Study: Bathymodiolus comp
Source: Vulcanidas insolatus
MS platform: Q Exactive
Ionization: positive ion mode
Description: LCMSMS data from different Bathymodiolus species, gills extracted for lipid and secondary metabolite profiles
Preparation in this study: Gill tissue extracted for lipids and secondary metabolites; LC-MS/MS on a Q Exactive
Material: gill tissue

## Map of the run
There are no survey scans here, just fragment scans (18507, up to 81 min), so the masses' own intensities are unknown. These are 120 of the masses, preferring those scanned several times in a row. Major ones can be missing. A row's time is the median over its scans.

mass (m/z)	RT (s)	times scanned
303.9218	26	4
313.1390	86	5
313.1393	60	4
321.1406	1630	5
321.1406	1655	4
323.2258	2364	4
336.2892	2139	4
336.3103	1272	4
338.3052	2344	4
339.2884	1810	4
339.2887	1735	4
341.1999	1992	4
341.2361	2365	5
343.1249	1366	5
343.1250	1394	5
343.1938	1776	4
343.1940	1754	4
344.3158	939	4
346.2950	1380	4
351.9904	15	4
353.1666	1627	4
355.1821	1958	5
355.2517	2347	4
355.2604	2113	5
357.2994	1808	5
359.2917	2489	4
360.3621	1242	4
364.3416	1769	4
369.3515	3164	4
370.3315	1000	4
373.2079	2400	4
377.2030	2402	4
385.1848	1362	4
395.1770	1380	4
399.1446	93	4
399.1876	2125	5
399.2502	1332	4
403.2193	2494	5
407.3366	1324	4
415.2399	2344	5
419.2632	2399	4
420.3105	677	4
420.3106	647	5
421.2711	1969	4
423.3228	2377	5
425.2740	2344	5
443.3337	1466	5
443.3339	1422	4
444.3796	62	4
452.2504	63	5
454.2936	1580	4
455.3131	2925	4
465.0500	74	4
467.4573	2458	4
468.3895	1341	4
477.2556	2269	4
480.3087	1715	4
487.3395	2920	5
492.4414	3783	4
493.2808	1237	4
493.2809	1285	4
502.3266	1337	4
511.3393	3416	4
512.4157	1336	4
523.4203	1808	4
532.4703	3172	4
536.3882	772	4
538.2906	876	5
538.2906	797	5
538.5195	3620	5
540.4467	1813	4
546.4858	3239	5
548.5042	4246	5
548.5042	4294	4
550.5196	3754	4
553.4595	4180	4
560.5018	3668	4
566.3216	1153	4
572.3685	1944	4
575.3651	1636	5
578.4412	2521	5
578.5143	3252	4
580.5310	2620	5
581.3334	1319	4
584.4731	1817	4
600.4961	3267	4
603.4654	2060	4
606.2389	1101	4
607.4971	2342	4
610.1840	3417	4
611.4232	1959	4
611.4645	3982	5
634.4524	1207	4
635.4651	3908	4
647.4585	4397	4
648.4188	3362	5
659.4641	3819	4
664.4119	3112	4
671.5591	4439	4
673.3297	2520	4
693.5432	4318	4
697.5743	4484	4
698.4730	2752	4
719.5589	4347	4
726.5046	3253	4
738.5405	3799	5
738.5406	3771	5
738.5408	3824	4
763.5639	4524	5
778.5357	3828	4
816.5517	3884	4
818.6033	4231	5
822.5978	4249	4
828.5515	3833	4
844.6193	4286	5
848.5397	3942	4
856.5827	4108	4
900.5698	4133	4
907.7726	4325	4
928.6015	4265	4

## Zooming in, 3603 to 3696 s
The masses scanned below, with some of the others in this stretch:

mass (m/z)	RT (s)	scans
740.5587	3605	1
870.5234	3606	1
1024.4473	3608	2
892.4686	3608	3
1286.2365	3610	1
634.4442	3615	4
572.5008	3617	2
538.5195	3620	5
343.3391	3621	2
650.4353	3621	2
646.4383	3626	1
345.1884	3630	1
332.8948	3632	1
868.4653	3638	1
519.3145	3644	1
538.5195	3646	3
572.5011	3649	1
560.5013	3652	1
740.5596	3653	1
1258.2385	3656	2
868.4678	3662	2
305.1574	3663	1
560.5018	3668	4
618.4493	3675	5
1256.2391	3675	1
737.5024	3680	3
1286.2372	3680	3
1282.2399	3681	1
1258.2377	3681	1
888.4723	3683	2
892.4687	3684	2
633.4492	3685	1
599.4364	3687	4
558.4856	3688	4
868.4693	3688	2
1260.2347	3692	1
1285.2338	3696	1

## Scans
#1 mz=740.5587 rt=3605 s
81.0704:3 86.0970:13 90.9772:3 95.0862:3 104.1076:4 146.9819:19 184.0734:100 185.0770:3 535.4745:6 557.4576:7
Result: Likely the lipid PC O-34:4 (C42H78NO7P, [M+H]+). (p = 0.85).
Assigned peaks:
  557.4576: C36H61O4+
  535.4745: C34H63O4+
  184.0734: C5H15NO4P+
  104.1076: C5H14NO+
  86.0970: C5H12N+

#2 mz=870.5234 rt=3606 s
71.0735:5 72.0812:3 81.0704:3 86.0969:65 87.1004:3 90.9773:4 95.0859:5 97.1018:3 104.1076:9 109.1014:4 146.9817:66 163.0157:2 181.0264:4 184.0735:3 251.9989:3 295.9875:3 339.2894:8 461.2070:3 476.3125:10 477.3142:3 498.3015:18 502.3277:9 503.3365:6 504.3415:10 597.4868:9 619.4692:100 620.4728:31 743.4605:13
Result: Fragments with one fitting formula: 104.1076 C5H14NO+, 86.0969 C5H12N+. No confident formula. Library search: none.

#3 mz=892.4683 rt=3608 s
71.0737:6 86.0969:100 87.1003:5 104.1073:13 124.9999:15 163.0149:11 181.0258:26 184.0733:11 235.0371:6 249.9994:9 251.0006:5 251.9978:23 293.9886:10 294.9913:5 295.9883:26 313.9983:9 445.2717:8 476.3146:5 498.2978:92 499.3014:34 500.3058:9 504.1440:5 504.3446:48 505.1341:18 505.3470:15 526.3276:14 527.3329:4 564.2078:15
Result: Fragments with one fitting formula: 104.1073 C5H14NO+, 86.0969 C5H12N+. No confident formula. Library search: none.

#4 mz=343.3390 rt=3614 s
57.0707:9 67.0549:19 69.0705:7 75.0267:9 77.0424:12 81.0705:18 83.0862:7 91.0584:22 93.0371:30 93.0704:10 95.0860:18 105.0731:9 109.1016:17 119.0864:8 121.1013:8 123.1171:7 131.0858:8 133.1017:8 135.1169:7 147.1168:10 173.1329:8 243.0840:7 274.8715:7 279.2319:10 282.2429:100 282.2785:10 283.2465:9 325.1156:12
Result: Fragments with one fitting formula: 135.1169 C10H15+, 133.1017 C10H13+, 131.0858 C10H11+, 123.1171 C9H15+, 121.1013 C9H13+, 119.0864 C9H11+, 109.1016 C8H13+, 95.0860 C7H11+, 93.0704 C7H9+, 83.0862 C6H11+, 81.0705 C6H9+, 69.0705 C5H9+, 67.0549 C5H7+. No confident formula. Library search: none.

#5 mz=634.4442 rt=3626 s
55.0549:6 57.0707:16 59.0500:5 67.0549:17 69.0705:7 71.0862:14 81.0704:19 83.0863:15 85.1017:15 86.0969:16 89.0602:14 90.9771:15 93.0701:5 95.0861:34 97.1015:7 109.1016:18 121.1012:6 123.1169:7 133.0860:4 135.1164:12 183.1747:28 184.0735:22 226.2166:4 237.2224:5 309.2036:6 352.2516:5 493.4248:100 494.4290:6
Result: Composition C33H65NO8P+; not identified further. (p = 1.00). Class: Glycerophospholipids.
Assigned peaks:
  237.2224: C16H29O+
  226.2166: C14H28NO+
  184.0735: C5H15NO4P+
  183.1747: C12H23O+
  135.1164: C10H15+
  123.1169: C9H15+
  121.1012: C9H13+
  109.1016: C8H13+
  97.1015: C7H13+
  95.0861: C7H11+
  93.0701: C7H9+
  86.0969: C5H12N+
  85.1017: C6H13+
  83.0863: C6H11+
  81.0704: C6H9+
  71.0862: C5H11+
  69.0705: C5H9+
  67.0549: C5H7+
  59.0500: C3H7O+
  57.0707: C4H9+
  55.0549: C4H7+

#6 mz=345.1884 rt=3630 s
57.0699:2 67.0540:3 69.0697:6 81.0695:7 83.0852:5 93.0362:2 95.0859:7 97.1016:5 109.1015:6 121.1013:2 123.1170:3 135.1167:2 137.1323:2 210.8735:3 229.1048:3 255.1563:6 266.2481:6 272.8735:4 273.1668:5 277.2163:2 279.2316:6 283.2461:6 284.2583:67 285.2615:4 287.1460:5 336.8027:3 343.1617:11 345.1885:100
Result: Fragments with one fitting formula: 123.1170 C9H15+, 109.1015 C8H13+, 97.1016 C7H13+, 95.0859 C7H11+, 69.0697 C5H9+. No confident formula. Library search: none.

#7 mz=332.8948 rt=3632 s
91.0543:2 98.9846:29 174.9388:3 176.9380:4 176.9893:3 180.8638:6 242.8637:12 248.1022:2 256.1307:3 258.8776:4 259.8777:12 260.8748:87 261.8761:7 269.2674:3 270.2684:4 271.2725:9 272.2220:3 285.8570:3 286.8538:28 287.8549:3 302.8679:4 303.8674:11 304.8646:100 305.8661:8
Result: Likely inorganic or metal-containing ion. (p = 0.80)

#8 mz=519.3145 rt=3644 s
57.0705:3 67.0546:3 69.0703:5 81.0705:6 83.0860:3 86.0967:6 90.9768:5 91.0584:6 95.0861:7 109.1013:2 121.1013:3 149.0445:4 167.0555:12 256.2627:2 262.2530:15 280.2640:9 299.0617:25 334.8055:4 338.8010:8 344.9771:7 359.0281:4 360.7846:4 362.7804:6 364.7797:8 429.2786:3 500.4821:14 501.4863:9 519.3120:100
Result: Likely siloxane background ion. This scan alone may not settle the call. (p = 0.93)

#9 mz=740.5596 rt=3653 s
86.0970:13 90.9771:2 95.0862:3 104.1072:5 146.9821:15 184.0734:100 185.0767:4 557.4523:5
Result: Likely the lipid PC O-34:4 (C42H78NO7P, [M+H]+). (p = 0.86).
Assigned peaks:
  184.0734: C5H15NO4P+
  104.1072: C5H14NO+
  86.0970: C5H12N+

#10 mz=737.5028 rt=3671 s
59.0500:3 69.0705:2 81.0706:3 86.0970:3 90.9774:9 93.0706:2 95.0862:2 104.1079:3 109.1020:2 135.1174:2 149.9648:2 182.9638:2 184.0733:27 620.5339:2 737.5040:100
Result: Fragments with one fitting formula: 135.1174 C10H15+, 109.1020 C8H13+, 104.1079 C5H14NO+, 95.0862 C7H11+, 93.0706 C7H9+, 86.0970 C5H12N+, 81.0706 C6H9+, 69.0705 C5H9+. No confident formula. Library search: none.

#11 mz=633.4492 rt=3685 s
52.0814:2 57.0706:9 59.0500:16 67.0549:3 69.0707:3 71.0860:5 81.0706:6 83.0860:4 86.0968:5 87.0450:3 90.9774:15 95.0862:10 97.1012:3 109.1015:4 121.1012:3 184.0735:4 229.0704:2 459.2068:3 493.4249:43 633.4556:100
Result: Fragments with one fitting formula: 121.1012 C9H13+, 109.1015 C8H13+, 97.1012 C7H13+, 95.0862 C7H11+, 86.0968 C5H12N+, 83.0860 C6H11+, 81.0706 C6H9+, 71.0860 C5H11+, 67.0549 C5H7+, 57.0706 C4H9+. No confident formula. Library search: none.

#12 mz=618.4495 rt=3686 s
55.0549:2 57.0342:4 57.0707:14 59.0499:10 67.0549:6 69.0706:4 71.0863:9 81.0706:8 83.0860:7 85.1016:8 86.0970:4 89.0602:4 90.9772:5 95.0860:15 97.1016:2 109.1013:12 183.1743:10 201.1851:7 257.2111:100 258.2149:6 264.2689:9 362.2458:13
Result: Tentatively the lipid PE O-28:2 (C33H64NO7P, [M+H]+). (p = 0.67).
Assigned peaks:
  362.2458: C18H37NO4P+
  264.2689: C18H34N+
  257.2111: C15H29O3+
  201.1851: C12H25O2+
  183.1743: C12H23O+
  109.1013: C8H13+
  95.0860: C7H11+
  85.1016: C6H13+
  83.0860: C6H11+
  81.0706: C6H9+
  71.0863: C5H11+
  67.0549: C5H7+
  59.0499: C3H7O+
  57.0707: C4H9+
  57.0342: C3H5O+

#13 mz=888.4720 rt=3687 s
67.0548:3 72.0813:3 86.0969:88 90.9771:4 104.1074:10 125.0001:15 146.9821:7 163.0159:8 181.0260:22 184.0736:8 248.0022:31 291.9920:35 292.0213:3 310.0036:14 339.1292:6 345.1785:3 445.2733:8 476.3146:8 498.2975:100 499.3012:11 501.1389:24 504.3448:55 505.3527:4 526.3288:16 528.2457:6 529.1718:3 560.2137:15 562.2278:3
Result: Fragments with one fitting formula: 104.1074 C5H14NO+, 86.0969 C5H12N+. No confident formula. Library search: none.

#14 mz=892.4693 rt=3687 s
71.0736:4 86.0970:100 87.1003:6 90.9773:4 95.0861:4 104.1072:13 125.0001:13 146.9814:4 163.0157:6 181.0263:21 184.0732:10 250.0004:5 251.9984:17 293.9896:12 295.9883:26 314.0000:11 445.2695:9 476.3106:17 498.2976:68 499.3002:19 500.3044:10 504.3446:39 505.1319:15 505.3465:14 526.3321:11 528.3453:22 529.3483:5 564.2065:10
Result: Fragments with one fitting formula: 104.1072 C5H14NO+, 86.0970 C5H12N+. No confident formula. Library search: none.

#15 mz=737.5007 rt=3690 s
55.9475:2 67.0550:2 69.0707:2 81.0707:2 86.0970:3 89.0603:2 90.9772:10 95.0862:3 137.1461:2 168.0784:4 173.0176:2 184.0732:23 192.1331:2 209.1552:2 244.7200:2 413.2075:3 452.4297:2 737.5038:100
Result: Fragments with one fitting formula: 95.0862 C7H11+, 89.0603 C4H9O2+, 86.0970 C5H12N+, 69.0707 C5H9+, 67.0550 C5H7+. No confident formula. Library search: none.

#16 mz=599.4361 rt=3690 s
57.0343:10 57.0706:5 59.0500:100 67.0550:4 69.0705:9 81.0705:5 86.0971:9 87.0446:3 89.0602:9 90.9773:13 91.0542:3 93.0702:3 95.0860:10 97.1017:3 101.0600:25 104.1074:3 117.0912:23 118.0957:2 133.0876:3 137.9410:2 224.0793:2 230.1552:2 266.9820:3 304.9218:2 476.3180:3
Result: [M+H]+ of C30H62O11; a weak lead is CC(O)COC(C)COC(C)COC(C)COC(C)COCC(C)OCC(C)OCC(C)OCC(C)OCC(C)O or something close to it. (p = 0.52). Class: Organooxygen compounds.
Assigned peaks:
  117.0912: C6H13O2+
  101.0600: C5H9O2+
  95.0860: C7H11+
  89.0602: C4H9O2+
  81.0705: C6H9+
  69.0705: C5H9+
  59.0500: C3H7O+
  57.0706: C4H9+
  57.0343: C3H5O+

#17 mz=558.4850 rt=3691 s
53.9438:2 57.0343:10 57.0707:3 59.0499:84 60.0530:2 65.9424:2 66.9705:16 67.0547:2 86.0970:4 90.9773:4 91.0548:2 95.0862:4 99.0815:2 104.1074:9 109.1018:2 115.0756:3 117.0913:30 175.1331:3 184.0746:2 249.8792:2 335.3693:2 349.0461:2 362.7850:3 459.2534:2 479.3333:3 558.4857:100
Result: Likely the lipid Cer 34:2;O2 (C34H65NO3, [M+Na]+). Another ion of the same compound would help confirm this. (p = 0.81).
Assigned peaks:
  558.4857: C34H65NNaO3+ precursor
  117.0913: C6H13O2+
  104.1074: C5H14NO+
  95.0862: C7H11+
  86.0970: C5H12N+
  59.0499: C3H7O+
  57.0343: C3H5O+

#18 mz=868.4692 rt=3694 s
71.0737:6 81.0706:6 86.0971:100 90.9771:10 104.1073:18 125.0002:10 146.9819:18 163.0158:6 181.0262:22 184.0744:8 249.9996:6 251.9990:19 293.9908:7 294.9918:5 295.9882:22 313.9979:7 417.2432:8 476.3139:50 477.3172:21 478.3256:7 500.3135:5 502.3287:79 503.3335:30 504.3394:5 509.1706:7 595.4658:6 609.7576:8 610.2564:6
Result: Fragments with one fitting formula: 104.1073 C5H14NO+, 86.0971 C5H12N+, 81.0706 C6H9+. Often a marker: 104.1073 (choline); isomers are possible. No confident formula. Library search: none.

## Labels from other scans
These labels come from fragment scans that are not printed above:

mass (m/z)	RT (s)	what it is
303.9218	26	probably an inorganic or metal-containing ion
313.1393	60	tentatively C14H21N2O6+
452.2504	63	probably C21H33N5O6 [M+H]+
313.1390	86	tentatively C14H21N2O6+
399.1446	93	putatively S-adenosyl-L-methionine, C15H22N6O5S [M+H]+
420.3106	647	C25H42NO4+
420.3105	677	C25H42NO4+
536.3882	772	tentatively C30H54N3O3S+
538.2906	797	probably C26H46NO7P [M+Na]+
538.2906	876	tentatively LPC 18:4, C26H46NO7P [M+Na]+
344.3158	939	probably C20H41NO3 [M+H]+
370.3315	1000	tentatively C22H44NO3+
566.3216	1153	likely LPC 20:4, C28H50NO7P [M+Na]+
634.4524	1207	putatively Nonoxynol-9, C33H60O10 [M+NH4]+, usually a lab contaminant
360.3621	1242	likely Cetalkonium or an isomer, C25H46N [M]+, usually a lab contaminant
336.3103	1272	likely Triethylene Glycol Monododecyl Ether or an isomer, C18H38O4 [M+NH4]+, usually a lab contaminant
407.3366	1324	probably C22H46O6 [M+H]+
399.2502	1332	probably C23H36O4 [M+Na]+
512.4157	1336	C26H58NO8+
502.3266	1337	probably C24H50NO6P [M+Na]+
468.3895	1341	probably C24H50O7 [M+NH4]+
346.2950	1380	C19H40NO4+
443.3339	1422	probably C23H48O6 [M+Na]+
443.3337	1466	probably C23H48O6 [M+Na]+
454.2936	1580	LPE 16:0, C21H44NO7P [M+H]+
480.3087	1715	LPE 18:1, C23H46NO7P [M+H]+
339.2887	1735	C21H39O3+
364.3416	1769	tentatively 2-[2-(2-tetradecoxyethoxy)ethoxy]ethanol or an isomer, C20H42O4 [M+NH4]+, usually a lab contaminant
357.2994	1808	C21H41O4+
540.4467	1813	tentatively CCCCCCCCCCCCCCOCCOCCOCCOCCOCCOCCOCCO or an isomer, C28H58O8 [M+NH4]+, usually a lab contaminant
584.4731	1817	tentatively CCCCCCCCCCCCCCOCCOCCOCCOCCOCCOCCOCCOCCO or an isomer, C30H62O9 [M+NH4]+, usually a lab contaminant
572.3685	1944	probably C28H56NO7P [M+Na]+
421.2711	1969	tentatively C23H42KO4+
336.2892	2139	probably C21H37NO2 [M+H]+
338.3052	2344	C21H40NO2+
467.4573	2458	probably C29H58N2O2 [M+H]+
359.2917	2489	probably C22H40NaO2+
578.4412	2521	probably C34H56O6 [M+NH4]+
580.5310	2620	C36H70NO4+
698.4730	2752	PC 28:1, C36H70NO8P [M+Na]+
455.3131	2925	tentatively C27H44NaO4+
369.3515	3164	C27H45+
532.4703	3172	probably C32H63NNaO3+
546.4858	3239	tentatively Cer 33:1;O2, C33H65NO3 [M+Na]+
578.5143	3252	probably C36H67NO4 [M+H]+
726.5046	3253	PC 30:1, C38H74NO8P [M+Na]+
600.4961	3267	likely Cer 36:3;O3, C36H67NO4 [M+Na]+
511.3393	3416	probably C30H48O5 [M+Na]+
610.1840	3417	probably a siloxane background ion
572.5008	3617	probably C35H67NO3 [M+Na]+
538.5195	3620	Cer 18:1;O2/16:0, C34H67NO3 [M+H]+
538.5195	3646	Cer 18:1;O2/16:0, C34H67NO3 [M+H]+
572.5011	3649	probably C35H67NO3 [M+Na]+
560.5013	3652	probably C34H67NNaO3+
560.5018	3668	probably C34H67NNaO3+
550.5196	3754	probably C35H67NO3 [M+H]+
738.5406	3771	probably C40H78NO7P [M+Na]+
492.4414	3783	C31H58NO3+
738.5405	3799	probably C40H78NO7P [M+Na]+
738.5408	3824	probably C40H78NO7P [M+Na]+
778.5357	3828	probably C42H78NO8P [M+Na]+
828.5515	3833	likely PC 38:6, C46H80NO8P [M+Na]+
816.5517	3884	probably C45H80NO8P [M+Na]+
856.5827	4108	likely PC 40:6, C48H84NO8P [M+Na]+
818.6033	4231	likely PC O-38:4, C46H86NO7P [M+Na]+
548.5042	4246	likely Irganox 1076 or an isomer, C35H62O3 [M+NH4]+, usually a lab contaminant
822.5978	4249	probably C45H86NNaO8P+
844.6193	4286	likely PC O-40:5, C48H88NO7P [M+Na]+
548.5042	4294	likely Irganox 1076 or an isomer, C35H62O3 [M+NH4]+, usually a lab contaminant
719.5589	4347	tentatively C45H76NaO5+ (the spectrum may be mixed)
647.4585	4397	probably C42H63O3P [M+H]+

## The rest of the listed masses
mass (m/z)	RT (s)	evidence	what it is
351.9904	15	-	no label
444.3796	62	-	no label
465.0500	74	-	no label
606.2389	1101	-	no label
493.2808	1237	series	likely a PEG-type polymer or detergent, one of a series 44.026 Da apart in neutral mass
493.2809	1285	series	likely a PEG-type polymer or detergent, one of a series 44.026 Da apart in neutral mass
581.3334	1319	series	likely a PEG-type polymer or detergent, one of a series 44.026 Da apart in neutral mass
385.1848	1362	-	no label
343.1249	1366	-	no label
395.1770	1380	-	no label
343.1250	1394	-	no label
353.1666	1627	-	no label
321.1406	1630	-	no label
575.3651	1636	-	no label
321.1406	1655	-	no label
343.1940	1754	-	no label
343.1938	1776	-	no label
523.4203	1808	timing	probably [M+H]+ of the molecule that gives 540.4467 (tentatively CCCCCCCCCCCCCCOCCOCCOCCOCCOCCOCCOCCO or an isomer), usually a lab contaminant
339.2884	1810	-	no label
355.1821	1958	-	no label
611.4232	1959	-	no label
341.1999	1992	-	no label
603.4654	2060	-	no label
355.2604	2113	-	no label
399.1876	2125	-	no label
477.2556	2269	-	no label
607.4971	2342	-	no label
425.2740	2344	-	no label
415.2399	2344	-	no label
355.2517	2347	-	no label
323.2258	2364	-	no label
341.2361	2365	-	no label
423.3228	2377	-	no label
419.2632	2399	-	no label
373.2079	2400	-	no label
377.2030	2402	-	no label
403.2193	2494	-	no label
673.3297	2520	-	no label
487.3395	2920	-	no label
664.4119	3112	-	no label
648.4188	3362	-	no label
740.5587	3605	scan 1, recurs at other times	likely PC O-34:4, C42H78NO7P [M+H]+ (perhaps background, or a peak's tail)
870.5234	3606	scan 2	no label
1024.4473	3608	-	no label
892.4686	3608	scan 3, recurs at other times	no label (perhaps background, or a peak's tail)
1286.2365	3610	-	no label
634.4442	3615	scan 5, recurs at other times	C33H65NO8P+ (perhaps background, or a peak's tail)
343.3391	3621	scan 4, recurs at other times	no label (perhaps background, or a peak's tail)
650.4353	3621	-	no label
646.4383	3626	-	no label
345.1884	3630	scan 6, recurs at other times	no label (perhaps background, or a peak's tail)
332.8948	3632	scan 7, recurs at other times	probably an inorganic or metal-containing ion (perhaps background, or a peak's tail)
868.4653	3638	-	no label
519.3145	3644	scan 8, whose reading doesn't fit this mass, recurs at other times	no label (perhaps background, or a peak's tail)
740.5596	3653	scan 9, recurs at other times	likely PC O-34:4, C42H78NO7P [M+H]+ (perhaps background, or a peak's tail)
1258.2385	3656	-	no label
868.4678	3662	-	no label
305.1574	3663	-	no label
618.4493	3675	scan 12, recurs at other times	tentatively PE O-28:2, C33H64NO7P [M+H]+ (perhaps background, or a peak's tail)
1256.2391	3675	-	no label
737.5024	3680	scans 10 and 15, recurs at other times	no label (perhaps background, or a peak's tail)
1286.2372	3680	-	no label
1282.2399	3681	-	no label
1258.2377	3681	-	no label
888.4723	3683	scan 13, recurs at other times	no label (perhaps background, or a peak's tail)
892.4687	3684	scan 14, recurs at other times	no label (perhaps background, or a peak's tail)
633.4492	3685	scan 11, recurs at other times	no label (perhaps background, or a peak's tail)
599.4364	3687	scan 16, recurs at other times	tentatively CC(O)COC(C)COC(C)COC(C)COC(C)COCC(C)OCC(C)OCC(C)OCC(C)OCC(C)O or an isomer, C30H62O11 [M+H]+, usually a lab contaminant (perhaps background, or a peak's tail)
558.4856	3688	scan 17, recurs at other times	likely Cer 34:2;O2, C34H65NO3 [M+Na]+ (perhaps background, or a peak's tail)
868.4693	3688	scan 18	no label
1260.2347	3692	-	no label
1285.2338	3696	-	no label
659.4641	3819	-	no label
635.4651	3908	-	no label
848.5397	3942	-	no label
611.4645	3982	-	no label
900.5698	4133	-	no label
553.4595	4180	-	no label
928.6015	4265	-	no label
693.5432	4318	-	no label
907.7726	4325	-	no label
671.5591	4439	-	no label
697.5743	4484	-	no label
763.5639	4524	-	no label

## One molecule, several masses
- At 1813 s, 2 masses probably come from one molecule, tentatively CCCCCCCCCCCCCCOCCOCCOCCOCCOCCOCCOCCO or an isomer (C28H58O8), usually a lab contaminant: 540.4467 [M+NH4]+ and 523.4203 [M+H]+.